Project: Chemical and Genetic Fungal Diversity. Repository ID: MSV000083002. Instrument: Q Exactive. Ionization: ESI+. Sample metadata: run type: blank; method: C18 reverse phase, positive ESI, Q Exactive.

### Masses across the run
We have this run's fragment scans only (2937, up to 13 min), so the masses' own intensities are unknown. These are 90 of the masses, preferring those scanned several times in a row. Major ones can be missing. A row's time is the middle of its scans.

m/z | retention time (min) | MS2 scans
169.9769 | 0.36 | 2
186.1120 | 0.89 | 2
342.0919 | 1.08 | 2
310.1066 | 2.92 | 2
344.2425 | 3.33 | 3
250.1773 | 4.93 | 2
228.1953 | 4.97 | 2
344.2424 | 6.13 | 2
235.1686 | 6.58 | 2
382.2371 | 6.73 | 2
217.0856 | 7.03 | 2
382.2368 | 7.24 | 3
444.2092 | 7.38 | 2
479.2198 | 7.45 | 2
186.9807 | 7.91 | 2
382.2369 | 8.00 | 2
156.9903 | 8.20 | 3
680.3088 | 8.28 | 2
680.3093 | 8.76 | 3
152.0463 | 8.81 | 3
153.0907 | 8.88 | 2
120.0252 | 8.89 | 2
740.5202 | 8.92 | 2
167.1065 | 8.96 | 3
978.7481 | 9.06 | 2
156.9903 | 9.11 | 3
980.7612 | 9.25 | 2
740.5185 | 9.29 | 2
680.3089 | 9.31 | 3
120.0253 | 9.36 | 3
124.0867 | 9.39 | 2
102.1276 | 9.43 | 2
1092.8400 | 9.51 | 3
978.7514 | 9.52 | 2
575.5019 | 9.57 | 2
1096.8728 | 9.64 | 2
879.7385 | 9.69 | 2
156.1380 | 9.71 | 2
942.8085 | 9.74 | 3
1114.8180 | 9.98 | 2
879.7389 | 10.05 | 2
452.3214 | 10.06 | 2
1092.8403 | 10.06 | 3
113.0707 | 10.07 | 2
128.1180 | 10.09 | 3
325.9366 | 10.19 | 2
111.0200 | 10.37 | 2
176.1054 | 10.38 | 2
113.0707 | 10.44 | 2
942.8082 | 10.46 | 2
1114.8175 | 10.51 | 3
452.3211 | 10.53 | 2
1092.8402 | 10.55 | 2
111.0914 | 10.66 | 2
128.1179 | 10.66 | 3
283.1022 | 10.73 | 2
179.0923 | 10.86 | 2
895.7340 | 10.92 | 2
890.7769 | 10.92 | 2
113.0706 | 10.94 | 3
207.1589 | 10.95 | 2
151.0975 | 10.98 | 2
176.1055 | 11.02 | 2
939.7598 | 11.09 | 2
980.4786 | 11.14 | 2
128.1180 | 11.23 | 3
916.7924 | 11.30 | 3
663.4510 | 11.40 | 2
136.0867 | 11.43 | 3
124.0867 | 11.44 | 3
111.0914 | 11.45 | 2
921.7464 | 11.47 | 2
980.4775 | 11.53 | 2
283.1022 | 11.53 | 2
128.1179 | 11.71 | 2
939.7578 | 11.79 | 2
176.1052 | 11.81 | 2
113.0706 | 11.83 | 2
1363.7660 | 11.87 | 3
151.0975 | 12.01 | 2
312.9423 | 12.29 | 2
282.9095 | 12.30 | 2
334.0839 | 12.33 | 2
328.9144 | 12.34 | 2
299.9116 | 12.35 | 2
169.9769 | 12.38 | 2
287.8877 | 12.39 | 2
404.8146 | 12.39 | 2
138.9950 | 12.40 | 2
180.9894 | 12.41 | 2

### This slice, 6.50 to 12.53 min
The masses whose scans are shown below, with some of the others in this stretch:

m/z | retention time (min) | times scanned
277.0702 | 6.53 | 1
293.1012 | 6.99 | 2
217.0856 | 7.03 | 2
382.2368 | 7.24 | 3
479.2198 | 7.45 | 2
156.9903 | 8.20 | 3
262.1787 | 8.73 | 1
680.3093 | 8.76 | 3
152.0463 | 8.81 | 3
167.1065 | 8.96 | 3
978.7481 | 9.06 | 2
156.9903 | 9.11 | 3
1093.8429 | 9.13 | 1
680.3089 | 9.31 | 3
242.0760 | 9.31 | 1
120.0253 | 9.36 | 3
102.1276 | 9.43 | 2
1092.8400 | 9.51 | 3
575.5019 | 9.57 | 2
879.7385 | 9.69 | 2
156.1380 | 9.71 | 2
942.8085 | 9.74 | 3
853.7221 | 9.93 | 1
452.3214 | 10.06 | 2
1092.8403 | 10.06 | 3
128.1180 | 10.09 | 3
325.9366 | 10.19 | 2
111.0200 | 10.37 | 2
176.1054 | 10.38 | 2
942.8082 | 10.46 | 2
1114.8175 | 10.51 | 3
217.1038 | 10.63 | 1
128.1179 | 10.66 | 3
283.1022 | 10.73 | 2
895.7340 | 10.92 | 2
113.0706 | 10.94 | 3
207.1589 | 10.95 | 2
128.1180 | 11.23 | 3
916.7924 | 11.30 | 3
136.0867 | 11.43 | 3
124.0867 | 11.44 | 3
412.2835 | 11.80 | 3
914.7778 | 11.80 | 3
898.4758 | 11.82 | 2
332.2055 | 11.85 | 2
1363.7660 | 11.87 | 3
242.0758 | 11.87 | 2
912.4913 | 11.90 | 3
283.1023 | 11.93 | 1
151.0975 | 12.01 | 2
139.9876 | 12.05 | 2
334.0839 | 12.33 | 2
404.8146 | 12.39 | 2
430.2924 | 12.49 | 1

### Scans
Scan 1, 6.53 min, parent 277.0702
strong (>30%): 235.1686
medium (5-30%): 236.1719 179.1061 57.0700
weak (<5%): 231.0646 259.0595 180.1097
Tentative composition C14H13O6+. This spectrum alone may not be enough to confirm it. Much of the strong signal is not assigned to this ion.

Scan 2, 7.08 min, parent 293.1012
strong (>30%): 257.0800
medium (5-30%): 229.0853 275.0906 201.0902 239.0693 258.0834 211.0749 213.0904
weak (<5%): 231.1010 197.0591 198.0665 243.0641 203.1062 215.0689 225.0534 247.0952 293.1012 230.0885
Altenuene, C15H16O6, [M+H]+, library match (level 2). SMILES COc1cc(O)c2c(c1)C1=CC(O)C(O)CC1(C)OC2=O.
Peaks: 197.0591 C13H9O2+; 201.0902 C13H13O2+ (loss of C2H4O4); 203.1062 C13H15O2+ (loss of C2H2O4); 211.0749 C14H11O2+; 213.0904 C14H13O2+ (loss of CH4O4); 215.0689 C13H11O3+ (loss of C2H6O3); 225.0534 C14H9O3+; 229.0853 C14H13O3+ (loss of CH2O2 + H2O); 231.1010 C14H15O3+ (loss of CH2O3); 239.0693 C15H11O3+ (loss of 3 H2O); 257.0800 C15H13O4+ (loss of 2 H2O); 275.0906 C15H15O5+ (loss of H2O); 293.1012 C15H17O6+ (precursor)

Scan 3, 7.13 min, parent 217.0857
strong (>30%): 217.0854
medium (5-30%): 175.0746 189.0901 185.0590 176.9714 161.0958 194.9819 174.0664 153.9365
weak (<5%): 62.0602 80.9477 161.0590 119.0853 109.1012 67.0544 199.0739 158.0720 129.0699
The ion is C13H13O3+. This ion alone may not settle the call. Confidence 0.92.
Peaks: 67.0544 C5H7+; 119.0853 C9H11+ (loss of C4H2O3); 129.0699 C10H9+ (loss of C3H4O3); 158.0720 C11H10O+•; 161.0590 C10H9O2+ (loss of C3H4O); 161.0958 C11H13O+ (loss of C2O2); 174.0664 C11H10O2+•; 175.0746 C11H11O2+ (loss of C2H2O); 185.0590 C12H9O2+ (loss of CH4O); 189.0901 C12H13O2+ (loss of CO); 199.0739 C13H11O2+ (loss of H2O); 217.0854 C13H13O3+ (precursor)

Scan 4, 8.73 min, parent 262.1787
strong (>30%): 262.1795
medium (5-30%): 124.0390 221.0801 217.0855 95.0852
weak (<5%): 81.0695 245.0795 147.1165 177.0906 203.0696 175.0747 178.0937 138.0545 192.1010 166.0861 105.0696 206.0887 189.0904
Likely formula C16H23NO2 ([M+H]+, ion C16H24NO2+). Confidence 0.72.
Ranked candidates for C16H23NO2 [M+H]+: deoxy-PF1140, CC1CC(C)C2c3c(ccnc3O)OC(C)C2(C)C1: 0.11; C=CC1(C)CC(C)CC(C)C1c1c(O)cc[nH]c1=O: 0.06; not listed: 0.83
Peaks: 81.0695 C6H9+; 95.0852 C7H11+; 105.0696 C8H9+; 124.0390 C6H6NO2+; 138.0545 C7H8NO2+; 147.1165 C11H15+; 166.0861 C9H12NO2+ (loss of C7H12); 175.0747 C11H11O2+ (loss of C5H13N); 177.0906 C11H13O2+ (loss of C5H11N); 189.0904 C12H13O2+ (loss of C4H11N); 192.1010 C11H14NO2+ (loss of C5H10); 262.1795 C16H24NO2+ (precursor)

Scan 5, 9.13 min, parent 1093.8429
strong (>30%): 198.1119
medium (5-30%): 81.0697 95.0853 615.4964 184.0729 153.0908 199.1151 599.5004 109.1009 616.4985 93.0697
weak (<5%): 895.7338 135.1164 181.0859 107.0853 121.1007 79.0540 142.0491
By mass alone: 153.0908 C9H13O2+, 109.1009 C8H13+, 95.0853 C7H11+, 93.0697 C7H9+, 81.0697 C6H9+.

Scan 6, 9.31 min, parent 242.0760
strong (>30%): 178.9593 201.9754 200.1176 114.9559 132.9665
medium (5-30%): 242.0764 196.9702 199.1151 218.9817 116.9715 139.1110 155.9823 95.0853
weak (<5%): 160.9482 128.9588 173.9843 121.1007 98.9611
No annotation.

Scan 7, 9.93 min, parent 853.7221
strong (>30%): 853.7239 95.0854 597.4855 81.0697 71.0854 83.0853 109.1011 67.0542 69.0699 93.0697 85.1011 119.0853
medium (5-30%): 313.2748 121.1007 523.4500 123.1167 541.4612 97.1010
By mass alone: 123.1167 C9H15+, 121.1007 C9H13+, 119.0853 C9H11+, 109.1011 C8H13+, 97.1010 C7H13+, 95.0854 C7H11+, 93.0697 C7H9+, 85.1011 C6H13+, 83.0853 C6H11+, 81.0697 C6H9+, 71.0854 C5H11+, 69.0699 C5H9+, 67.0542 C5H7+.

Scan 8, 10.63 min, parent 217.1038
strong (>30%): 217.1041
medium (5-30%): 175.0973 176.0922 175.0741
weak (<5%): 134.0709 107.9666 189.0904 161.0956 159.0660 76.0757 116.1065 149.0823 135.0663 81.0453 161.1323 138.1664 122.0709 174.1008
By mass alone: 135.0663 C6H7N4+, 134.0709 C7H8N3+, 122.0709 C6H8N3+.

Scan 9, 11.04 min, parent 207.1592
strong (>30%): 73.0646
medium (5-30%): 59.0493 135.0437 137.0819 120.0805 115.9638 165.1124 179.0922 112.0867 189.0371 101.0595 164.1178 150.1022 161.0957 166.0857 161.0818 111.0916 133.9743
By mass alone: 164.1178 C9H14N3+, 150.1022 C8H12N3+, 137.0819 C6H9N4+, 120.0805 C8H10N+, 112.0867 C5H10N3+, 111.0916 C6H11N2+, 73.0646 C4H9O+, 59.0493 C3H7O+.

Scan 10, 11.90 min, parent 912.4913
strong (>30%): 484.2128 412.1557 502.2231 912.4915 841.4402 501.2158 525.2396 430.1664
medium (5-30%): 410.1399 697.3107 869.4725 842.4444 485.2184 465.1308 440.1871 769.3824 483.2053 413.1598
No annotation.

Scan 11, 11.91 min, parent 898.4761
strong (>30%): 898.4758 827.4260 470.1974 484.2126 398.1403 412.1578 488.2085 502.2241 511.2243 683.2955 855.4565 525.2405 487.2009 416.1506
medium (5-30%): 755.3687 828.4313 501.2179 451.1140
Unknown.

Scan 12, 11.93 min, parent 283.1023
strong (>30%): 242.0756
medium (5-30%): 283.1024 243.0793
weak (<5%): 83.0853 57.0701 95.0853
Tentative formulas, best first: C14H20ClN2S+ 0.59. If right, neutral C14H19ClN2S, [M+H]+.

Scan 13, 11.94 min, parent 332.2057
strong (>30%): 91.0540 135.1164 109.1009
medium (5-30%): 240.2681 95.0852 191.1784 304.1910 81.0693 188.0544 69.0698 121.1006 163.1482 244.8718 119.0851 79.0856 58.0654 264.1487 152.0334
Tentative composition C16H30NO6+. Confidence 0.78.
Peaks: 58.0654 C3H8N+; 69.0698 C5H9+; 81.0693 C6H9+; 91.0540 C7H7+; 95.0852 C7H11+; 109.1009 C8H13+; 119.0851 C9H11+; 121.1006 C9H13+; 135.1164 C10H15+; 152.0334 C7H6NO3+; 163.1482 C12H19+; 188.0544 C7H10NO5+; 191.1784 C14H23+

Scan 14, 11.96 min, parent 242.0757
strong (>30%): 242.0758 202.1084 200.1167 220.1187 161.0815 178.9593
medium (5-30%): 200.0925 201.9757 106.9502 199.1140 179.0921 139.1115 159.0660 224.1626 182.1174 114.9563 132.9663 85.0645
By mass alone: 85.0645 C5H9O+.

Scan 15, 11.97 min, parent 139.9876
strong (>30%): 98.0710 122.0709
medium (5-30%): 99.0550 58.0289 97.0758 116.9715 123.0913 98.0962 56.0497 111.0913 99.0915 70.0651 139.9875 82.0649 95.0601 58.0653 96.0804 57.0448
Not annotated.

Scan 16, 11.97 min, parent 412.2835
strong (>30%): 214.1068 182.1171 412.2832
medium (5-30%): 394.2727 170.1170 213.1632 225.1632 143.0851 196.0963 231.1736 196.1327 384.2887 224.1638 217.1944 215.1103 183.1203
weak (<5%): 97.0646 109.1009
The ion is C26H38NO3+. Confidence 0.99.
Peaks: 97.0646 C6H9O+; 109.1009 C8H13+; 143.0851 C11H11+; 170.1170 C9H16NO2+; 182.1171 C10H16NO2+; 196.0963 C10H14NO3+; 196.1327 C11H18NO2+; 213.1632 C16H21+; 217.1944 C16H25+; 224.1638 C13H22NO2+; 225.1632 C17H21+; 231.1736 C16H23O+; 384.2887 C25H38NO2+ (loss of CO); 394.2727 C26H36NO2+ (loss of H2O); 412.2832 C26H38NO3+ (precursor)

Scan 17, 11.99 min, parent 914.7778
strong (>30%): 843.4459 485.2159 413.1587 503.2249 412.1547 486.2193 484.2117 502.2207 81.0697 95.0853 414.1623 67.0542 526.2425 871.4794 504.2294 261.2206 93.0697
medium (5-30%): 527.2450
The ion is C57H104NO7+.

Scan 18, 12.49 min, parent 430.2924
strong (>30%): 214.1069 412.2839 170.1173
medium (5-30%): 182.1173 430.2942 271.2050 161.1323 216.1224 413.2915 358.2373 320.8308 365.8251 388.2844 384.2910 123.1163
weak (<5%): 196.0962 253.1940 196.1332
[M+H]+ of C26H39NO4; probably CCC(C)c1c(O)c(C(=O)C2C3C(C)CC(C)CC3C=CC2C2(C)OC2C)c(O)n1C or a near isomer. Confidence 0.79.
Ranked candidates for C26H39NO4 [M+H]+: CCC(C)c1c(O)c(C(=O)C2C3C(C)CC(C)CC3C=CC2C2(C)OC2C)c(O)n1C: 0.35; C=C(C(C)O)C1C=CC2CC(C)CC(C)C2C1C(O)=C1C(=O)C(C(C)CC)N(C)C1=O: 0.06; CC1=CC2CC(C)CC(C)C2C(C(=O)C2=C(O)C(C(C)C)N(C)C2=O)C1C1(C)OC1C: 0.05; CC(C)CC1C(=O)C(=C(O)C2C3C(C)CC(C)CC3C=CC2C2(C)OC2C)C(=O)N1C: 0.03; not listed: 0.51
Peaks: 123.1163 C9H15+; 161.1323 C12H17+; 170.1173 C9H16NO2+; 182.1173 C10H16NO2+; 196.0962 C10H14NO3+; 196.1332 C11H18NO2+; 214.1069 C10H16NO4+; 216.1224 C10H18NO4+; 253.1940 C19H25+; 271.2050 C19H27O+; 358.2373 C22H32NO3+ (loss of C4H8O); 388.2844 C24H38NO3+ (loss of C2H2O); 412.2839 C26H38NO3+ (loss of H2O); 430.2942 C26H40NO4+ (precursor)

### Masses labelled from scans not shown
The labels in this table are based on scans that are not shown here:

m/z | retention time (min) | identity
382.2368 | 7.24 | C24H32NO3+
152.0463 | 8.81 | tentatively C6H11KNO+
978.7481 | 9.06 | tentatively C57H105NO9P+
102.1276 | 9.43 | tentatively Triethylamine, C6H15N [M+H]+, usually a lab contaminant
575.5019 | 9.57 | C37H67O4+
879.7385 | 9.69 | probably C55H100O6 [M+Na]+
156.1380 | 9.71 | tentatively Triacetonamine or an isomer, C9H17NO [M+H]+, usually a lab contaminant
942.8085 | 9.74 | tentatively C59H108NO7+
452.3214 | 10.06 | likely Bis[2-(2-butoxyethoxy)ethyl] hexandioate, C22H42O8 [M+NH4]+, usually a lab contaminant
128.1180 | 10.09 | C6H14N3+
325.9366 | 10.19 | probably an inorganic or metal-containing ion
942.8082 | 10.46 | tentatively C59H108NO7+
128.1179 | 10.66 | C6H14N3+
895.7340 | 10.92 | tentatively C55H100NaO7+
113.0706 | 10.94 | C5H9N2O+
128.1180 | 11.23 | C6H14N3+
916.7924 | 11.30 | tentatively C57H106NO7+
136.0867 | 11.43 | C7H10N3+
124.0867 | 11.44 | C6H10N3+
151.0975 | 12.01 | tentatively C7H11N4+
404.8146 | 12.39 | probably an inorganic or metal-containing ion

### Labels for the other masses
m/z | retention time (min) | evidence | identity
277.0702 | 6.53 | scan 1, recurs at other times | tentatively C14H13O6+ (the spectrum may be mixed) (perhaps background, or a peak's tail)
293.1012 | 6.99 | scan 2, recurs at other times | putatively Altenuene, C15H16O6 [M+H]+ (perhaps background, or a peak's tail)
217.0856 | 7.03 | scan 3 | probably C13H13O3+
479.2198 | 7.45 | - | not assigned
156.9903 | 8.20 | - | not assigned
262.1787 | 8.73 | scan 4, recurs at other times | probably C16H23NO2 [M+H]+ (perhaps background, or a peak's tail)
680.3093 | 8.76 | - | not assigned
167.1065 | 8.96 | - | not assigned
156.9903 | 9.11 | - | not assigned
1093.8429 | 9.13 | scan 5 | not assigned
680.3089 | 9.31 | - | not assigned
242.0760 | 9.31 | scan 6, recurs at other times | not assigned (perhaps background, or a peak's tail)
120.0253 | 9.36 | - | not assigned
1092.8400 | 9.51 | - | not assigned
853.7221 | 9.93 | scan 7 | not assigned
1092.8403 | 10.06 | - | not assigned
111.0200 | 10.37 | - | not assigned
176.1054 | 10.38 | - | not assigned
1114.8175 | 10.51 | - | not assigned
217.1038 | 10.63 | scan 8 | not assigned
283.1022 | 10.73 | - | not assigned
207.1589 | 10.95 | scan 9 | not assigned
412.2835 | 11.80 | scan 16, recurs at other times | C26H38NO3+ (perhaps background, or a peak's tail)
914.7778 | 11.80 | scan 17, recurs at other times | probably C57H104NO7+ (perhaps background, or a peak's tail)
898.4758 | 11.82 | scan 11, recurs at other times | not assigned (perhaps background, or a peak's tail)
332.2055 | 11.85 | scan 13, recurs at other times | tentatively C16H30NO6+ (perhaps background, or a peak's tail)
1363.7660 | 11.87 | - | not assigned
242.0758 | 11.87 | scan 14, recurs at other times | not assigned (perhaps background, or a peak's tail)
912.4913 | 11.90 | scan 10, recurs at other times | not assigned (perhaps background, or a peak's tail)
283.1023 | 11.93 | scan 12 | not assigned
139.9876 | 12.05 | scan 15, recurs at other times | not assigned (perhaps background, or a peak's tail)
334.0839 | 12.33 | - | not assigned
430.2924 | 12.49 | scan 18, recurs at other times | likely CCC(C)c1c(O)c(C(=O)C2C3C(C)CC(C)CC3C=CC2C2(C)OC2C)c(O)n1C or an isomer, C26H39NO4 [M+H]+ (perhaps background, or a peak's tail)